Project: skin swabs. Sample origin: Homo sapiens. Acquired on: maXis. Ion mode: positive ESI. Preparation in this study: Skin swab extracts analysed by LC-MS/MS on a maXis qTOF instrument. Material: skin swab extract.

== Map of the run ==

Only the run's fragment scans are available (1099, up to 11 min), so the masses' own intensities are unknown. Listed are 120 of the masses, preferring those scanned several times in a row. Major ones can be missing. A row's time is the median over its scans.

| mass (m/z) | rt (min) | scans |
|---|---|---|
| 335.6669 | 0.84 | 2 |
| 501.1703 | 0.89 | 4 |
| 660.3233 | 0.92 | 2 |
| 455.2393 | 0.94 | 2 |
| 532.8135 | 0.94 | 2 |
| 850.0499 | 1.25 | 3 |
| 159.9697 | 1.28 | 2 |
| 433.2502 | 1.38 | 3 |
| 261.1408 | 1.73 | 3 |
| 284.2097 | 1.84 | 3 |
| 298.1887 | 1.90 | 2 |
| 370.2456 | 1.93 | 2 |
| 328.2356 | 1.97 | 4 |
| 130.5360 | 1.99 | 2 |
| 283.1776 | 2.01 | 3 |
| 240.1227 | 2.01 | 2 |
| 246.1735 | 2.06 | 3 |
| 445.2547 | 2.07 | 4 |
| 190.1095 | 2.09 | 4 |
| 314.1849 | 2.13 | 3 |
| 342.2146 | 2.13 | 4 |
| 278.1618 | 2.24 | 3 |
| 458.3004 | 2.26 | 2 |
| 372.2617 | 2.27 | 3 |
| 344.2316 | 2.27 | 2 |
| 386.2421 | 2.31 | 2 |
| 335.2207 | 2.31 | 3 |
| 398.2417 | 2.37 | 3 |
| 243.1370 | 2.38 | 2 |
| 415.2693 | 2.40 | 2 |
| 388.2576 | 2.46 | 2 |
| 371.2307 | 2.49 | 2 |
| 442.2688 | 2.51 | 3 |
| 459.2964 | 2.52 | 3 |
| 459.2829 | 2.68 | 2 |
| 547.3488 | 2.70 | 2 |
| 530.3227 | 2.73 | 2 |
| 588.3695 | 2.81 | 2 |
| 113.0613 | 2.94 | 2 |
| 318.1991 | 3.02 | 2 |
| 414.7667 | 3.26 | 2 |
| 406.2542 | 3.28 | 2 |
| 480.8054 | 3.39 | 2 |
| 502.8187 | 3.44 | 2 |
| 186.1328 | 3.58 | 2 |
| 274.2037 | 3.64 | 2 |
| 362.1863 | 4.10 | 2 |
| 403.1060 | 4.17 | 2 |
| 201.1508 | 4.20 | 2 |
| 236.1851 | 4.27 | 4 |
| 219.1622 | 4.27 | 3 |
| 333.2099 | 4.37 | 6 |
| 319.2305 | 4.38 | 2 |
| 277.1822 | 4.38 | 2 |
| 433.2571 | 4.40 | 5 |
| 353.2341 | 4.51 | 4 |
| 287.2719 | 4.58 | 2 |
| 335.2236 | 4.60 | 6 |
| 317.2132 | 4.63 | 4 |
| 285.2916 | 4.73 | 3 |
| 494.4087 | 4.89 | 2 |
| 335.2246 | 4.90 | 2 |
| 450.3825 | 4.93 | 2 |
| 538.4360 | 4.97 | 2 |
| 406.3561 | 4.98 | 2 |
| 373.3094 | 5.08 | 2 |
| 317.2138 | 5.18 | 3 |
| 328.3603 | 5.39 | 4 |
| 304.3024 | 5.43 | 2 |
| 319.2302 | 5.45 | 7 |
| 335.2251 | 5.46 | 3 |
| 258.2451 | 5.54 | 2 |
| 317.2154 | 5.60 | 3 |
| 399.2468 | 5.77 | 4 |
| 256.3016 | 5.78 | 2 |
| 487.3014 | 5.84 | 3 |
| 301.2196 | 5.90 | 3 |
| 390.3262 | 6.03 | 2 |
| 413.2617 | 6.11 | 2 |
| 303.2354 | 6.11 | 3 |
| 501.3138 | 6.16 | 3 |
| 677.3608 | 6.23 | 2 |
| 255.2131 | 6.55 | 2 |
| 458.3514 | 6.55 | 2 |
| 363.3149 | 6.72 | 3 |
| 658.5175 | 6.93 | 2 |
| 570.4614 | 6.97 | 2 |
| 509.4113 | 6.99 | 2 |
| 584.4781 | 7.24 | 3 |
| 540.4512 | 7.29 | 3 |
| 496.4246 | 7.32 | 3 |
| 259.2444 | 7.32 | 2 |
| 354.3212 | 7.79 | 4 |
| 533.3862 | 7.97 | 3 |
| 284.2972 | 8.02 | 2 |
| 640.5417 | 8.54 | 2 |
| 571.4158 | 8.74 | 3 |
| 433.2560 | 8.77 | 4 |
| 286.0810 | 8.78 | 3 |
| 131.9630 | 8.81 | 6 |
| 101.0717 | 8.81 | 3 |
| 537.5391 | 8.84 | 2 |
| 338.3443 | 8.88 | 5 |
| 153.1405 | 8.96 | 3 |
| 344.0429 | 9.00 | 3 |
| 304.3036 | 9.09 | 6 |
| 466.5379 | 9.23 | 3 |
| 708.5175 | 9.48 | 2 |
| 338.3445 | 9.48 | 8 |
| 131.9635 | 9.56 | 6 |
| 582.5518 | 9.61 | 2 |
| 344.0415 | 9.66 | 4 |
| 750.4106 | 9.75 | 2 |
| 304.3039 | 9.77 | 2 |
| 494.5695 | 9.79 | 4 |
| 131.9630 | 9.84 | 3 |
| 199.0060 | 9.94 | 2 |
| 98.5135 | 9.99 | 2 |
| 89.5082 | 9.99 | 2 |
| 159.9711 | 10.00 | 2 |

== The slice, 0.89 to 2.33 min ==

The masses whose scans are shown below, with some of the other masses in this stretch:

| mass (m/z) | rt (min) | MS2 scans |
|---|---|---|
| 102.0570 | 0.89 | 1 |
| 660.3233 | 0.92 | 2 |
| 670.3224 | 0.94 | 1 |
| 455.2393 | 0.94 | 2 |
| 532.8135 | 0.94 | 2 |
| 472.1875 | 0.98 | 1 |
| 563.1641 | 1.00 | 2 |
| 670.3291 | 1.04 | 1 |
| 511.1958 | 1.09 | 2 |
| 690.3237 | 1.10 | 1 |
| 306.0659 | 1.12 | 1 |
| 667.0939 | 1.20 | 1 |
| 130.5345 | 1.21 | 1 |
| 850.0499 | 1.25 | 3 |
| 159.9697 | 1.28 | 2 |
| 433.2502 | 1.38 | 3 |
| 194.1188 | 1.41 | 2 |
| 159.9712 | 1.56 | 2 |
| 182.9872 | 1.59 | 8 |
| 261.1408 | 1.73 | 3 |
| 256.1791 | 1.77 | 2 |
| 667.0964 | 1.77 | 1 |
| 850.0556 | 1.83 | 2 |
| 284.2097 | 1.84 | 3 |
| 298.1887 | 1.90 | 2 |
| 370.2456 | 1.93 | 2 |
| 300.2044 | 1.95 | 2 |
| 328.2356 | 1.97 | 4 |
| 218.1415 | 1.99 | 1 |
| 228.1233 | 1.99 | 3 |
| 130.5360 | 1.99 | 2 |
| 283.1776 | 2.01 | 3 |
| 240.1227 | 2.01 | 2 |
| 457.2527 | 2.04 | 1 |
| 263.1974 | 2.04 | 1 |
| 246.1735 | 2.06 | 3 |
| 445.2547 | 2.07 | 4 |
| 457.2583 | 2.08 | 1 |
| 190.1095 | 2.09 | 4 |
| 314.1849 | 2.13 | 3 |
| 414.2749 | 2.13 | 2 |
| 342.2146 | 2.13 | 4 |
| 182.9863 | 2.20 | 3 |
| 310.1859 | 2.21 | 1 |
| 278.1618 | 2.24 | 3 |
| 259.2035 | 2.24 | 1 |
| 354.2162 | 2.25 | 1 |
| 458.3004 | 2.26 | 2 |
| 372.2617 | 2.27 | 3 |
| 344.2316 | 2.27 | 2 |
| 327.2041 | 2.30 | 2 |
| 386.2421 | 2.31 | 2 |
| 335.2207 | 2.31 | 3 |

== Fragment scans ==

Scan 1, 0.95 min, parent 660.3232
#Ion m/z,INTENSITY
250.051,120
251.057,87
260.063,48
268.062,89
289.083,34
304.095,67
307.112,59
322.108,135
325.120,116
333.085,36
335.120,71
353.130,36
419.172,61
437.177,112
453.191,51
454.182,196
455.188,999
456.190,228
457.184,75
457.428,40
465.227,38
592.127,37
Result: Candidate ion formulas, none certain: C31H50NO14+ 0.22.

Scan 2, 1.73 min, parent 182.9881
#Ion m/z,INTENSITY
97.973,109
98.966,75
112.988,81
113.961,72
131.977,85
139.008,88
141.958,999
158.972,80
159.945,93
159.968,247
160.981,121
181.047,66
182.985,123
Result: Likely inorganic or metal-containing ion. This scan alone may not settle the call. Estimated probability 0.77.

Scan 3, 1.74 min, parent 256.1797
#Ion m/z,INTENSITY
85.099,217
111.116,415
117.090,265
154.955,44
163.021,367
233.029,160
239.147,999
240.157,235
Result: By mass alone: 111.116 C8H15+, 85.099 C6H13+.

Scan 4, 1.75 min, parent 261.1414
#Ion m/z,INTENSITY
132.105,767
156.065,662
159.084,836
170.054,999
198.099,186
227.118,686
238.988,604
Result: Tentative composition C11H21N2O5+. This scan alone may not settle the call.

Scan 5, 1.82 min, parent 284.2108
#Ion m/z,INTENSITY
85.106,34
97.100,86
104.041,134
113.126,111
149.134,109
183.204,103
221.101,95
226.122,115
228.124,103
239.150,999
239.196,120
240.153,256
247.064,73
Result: By mass alone: 149.134 C11H17+, 97.100 C7H13+.

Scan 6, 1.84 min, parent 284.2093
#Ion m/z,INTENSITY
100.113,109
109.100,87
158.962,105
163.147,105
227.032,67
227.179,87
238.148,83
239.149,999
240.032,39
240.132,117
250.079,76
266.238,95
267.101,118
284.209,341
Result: Likely formula C12H26O6 ([M+NH4]+, ion C12H30NO6+). Estimated probability 0.84. Likely class: Organooxygen compounds. This scan alone may not settle the call.
Assigned peaks: 109.100 = C8H13+ | 239.149 = C10H23O6+ (C2H7N lost) | 284.209 = precursor
Ranked candidates for C12H26O6 [M+NH4]+: 0.44 3,6,9,12,15-Pentaoxaheptadecan-1-ol, CCOCCOCCOCCOCCOCCO | 0.56 none of these

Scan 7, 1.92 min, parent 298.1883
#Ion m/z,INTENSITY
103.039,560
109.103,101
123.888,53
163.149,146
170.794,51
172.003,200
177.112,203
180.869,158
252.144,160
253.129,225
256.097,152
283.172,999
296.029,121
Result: Losses from the precursor: C2H7N to 253.129, C2H6O to 252.144. By mass alone: 163.149 C12H19+. Candidate ion formulas, none certain: C12H28NO7+ 0.15.

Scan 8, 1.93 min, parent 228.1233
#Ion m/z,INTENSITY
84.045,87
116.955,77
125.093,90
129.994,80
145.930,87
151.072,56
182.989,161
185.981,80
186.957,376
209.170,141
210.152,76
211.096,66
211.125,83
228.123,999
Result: Tentative composition C11H18NO4+. This scan alone may not settle the call.

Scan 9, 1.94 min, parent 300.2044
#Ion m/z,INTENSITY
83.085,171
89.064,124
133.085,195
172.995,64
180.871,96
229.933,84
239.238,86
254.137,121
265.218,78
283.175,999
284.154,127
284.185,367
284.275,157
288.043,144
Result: [M+NH4]+ of C12H26O7, probably Hexaethylene glycol, OCCOCCOCCOCCOCCOCCO. This scan alone may not settle the call. Estimated probability 0.77.
Assigned peaks: 83.085 = C6H11+ | 133.085 = C6H13O3+ (*CCOCCOCCO) | 283.175 = C12H27O7+ (NH3 lost)
Ranked candidates for C12H26O7 [M+NH4]+: 0.77 Hexaethylene glycol, OCCOCCOCCOCCOCCOCCO | 0.23 none of these

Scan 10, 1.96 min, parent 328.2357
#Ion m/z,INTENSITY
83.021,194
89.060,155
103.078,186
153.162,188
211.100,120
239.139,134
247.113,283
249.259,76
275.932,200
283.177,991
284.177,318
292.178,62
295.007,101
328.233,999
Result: Losses from the precursor: C2H7N to 283.177. By mass alone: 153.162 C11H21+, 89.060 C4H9O2+. Commonly read as 89.060 (polyethylene glycol unit), though other structures fit. Candidate ion formulas, none certain: C20H30N3O+ 0.09.

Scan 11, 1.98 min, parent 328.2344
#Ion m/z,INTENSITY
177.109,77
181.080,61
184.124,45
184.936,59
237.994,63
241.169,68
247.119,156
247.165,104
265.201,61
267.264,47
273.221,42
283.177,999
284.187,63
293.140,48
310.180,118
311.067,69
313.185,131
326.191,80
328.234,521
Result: Tentative composition C14H34NO7+. This scan alone may not settle the call. Estimated probability 0.60.
Assigned peaks: 265.201 = C13H29O5+ (CH5NO2 lost) | 283.177 = C12H27O7+ (C2H7N lost) | 328.234 = precursor
Ranked candidates for C14H30O7 [M+NH4]+: 0.33 CCOCCOCCOCCOCCOCCOCCO | 0.67 none of these

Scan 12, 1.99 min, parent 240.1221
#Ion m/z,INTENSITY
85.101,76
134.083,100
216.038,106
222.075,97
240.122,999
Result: Tentative composition C10H19NNaO4+. This ion alone may not settle the call.

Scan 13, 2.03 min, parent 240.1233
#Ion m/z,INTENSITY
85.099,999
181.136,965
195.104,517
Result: Tentative composition C10H19NNaO4+. This ion alone may not settle the call.

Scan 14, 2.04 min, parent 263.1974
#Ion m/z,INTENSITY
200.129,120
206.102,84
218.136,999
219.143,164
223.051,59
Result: Candidate ion formulas, none certain: C12H27N2O4+ 0.11.

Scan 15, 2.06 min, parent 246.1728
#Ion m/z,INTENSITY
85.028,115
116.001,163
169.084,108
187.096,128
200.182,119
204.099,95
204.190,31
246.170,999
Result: Tentative composition C12H24NO4+. This scan alone may not settle the call.

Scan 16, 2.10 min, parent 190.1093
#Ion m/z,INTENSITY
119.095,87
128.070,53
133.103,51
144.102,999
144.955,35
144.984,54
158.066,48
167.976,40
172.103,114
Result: The ion is C8H16NO4+. Estimated probability 0.98. Likely class: Carboxylic acids and derivatives. This scan alone may not settle the call.
Assigned peaks: 128.070 = C6H10NO2+ (C2H6O2 lost) | 144.102 = C7H14NO2+ (CH2O2 lost)

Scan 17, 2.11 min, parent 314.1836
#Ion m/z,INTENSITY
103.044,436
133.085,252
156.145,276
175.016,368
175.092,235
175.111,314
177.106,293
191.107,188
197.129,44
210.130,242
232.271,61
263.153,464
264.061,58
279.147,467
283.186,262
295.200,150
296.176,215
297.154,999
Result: The ion is C12H28NO8+. This scan alone may not settle the call. Some main peaks are unassigned, so the spectrum may be mixed.

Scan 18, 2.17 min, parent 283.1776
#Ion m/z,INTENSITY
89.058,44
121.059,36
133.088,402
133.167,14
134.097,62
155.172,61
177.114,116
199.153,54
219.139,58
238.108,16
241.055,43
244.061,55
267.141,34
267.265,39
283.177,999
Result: This mass peaks at the same time as that of scan 9, and the two masses fit one molecule, C12H26O7, as [M+NH4]+ there and [M+H]+ here. That would make the ion C12H27O7+.

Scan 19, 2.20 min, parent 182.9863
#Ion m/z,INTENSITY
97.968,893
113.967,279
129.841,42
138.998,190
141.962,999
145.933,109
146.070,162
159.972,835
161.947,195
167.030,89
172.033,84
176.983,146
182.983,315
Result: Likely inorganic or metal-containing ion. Estimated probability 0.80.

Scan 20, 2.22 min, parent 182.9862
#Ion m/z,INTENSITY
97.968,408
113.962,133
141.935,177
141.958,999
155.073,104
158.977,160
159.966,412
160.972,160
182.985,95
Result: Likely inorganic or metal-containing ion. Estimated probability 0.80.

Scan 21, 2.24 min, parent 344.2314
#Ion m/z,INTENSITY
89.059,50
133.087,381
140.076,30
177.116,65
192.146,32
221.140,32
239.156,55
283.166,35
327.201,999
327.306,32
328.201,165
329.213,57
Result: Tentative composition C14H34NO8+. This ion alone may not settle the call. Estimated probability 0.77.
Assigned peaks: 89.059 = C4H9O2+ | 133.087 = C6H13O3+ | 327.201 = C14H31O8+ (NH3 lost)

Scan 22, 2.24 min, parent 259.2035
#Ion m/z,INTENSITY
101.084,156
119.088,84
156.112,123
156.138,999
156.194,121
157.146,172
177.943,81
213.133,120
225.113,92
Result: Tentative composition C13H27N2O3+. This scan alone may not settle the call. Estimated probability 0.70.
Assigned peaks: 156.138 = C9H18NO+

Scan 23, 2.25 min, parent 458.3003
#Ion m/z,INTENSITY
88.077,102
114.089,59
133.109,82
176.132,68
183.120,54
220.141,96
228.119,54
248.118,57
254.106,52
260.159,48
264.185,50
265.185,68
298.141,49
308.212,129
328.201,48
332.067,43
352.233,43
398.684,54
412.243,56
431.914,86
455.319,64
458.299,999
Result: Tentative composition C20H44NO10+. This scan alone may not settle the call.

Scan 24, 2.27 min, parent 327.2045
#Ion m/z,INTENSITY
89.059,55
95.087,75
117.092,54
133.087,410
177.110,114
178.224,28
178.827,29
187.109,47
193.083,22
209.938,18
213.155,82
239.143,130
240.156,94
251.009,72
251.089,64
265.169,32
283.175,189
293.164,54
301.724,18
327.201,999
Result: [M+H]+ of C14H30O8, probably heptaethylene glycol, OCCOCCOCCOCCOCCOCCOCCO. Estimated probability 0.87. Likely class: Organooxygen compounds. This scan alone may not settle the call.
Assigned peaks: 89.059 = C4H9O2+ (*CCOCCO) | 95.087 = C7H11+ | 117.092 = C6H13O2+ | 133.087 = C6H13O3+ (*CCOCCOCCO) | 177.110 = C8H17O4+ (*CCOCCOCCOCCO) | 283.175 = C12H27O7+ (C2H4O lost) | 327.201 = precursor
Ranked candidates for C14H30O8 [M+H]+: 0.87 heptaethylene glycol, OCCOCCOCCOCCOCCOCCOCCO | 0.13 none of these

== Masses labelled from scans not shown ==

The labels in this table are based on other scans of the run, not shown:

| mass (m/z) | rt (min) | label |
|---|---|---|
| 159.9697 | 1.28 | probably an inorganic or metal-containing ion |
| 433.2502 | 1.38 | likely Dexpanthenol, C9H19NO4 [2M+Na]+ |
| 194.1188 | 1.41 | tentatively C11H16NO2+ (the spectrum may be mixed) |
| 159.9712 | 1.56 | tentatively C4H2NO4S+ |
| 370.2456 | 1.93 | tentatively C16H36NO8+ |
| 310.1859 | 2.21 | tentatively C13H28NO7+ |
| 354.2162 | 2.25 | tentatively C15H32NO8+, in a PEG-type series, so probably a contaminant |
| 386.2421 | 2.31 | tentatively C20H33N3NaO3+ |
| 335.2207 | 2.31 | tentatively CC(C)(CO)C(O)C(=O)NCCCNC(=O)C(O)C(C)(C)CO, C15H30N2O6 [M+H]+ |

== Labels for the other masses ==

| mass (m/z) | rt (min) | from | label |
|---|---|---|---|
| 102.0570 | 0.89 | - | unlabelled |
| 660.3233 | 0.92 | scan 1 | unlabelled |
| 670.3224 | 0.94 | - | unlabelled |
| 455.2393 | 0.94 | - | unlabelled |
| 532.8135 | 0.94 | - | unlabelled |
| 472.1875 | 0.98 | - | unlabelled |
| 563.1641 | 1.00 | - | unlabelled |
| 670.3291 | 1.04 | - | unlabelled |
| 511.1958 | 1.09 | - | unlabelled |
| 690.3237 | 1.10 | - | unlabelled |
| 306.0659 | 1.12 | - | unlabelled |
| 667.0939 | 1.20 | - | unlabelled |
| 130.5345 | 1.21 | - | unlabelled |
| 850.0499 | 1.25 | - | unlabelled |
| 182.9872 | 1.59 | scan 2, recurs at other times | probably an inorganic or metal-containing ion (perhaps background, or a peak's tail) |
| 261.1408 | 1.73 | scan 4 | tentatively C11H21N2O5+ |
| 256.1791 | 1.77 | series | probably a PEG-type polymer or detergent, one of a series 44.026 Da apart in neutral mass |
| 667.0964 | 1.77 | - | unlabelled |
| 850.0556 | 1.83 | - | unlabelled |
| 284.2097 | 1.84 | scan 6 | probably C12H26O6 [M+NH4]+, in a PEG-type series, so probably a contaminant |
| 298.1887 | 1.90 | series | probably a PEG-type polymer or detergent, one of a series 44.026 Da apart in neutral mass |
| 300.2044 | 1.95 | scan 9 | likely Hexaethylene glycol, C12H26O7 [M+NH4]+, usually a lab contaminant |
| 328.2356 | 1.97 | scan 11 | tentatively C14H34NO7+, in a PEG-type series, so probably a contaminant |
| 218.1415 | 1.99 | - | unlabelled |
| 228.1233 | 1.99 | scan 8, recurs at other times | tentatively C11H18NO4+ (perhaps background, or a peak's tail) |
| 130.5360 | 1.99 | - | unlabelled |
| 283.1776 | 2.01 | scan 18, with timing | probably [M+H]+ of the molecule that gives 300.2044 (likely Hexaethylene glycol), usually a lab contaminant |
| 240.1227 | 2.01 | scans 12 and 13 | tentatively C10H19NNaO4+ |
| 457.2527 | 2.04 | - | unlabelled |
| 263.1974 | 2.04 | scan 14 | unlabelled |
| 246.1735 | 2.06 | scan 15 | tentatively C12H24NO4+ |
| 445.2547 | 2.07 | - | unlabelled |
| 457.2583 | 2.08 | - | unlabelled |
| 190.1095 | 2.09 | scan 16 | probably C8H16NO4+ |
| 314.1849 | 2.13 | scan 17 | probably C12H28NO8+ (the spectrum may be mixed) |
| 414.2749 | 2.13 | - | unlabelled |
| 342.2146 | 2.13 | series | probably a PEG-type polymer or detergent, one of a series 44.026 Da apart in neutral mass |
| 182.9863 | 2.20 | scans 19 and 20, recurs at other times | probably an inorganic or metal-containing ion (perhaps background, or a peak's tail) |
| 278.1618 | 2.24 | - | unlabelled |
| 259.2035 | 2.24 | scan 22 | tentatively C13H27N2O3+ |
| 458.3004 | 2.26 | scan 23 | tentatively C20H44NO10+ |
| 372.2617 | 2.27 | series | probably a PEG-type polymer or detergent, one of a series 44.026 Da apart in neutral mass |
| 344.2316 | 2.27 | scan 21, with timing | probably [M+NH4]+ of the molecule that gives 327.2041 (likely heptaethylene glycol), usually a lab contaminant |
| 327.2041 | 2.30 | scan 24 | likely heptaethylene glycol, C14H30O8 [M+H]+, usually a lab contaminant |

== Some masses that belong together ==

- At 1.95 min, 2 masses probably come from one molecule, likely Hexaethylene glycol (C12H26O7), usually a lab contaminant: 300.2044 [M+NH4]+ and 283.1776 [M+H]+.
- At 2.30 min, 2 masses probably come from one molecule, likely heptaethylene glycol (C14H30O8), usually a lab contaminant: 327.2041 [M+H]+ and 344.2316 [M+NH4]+.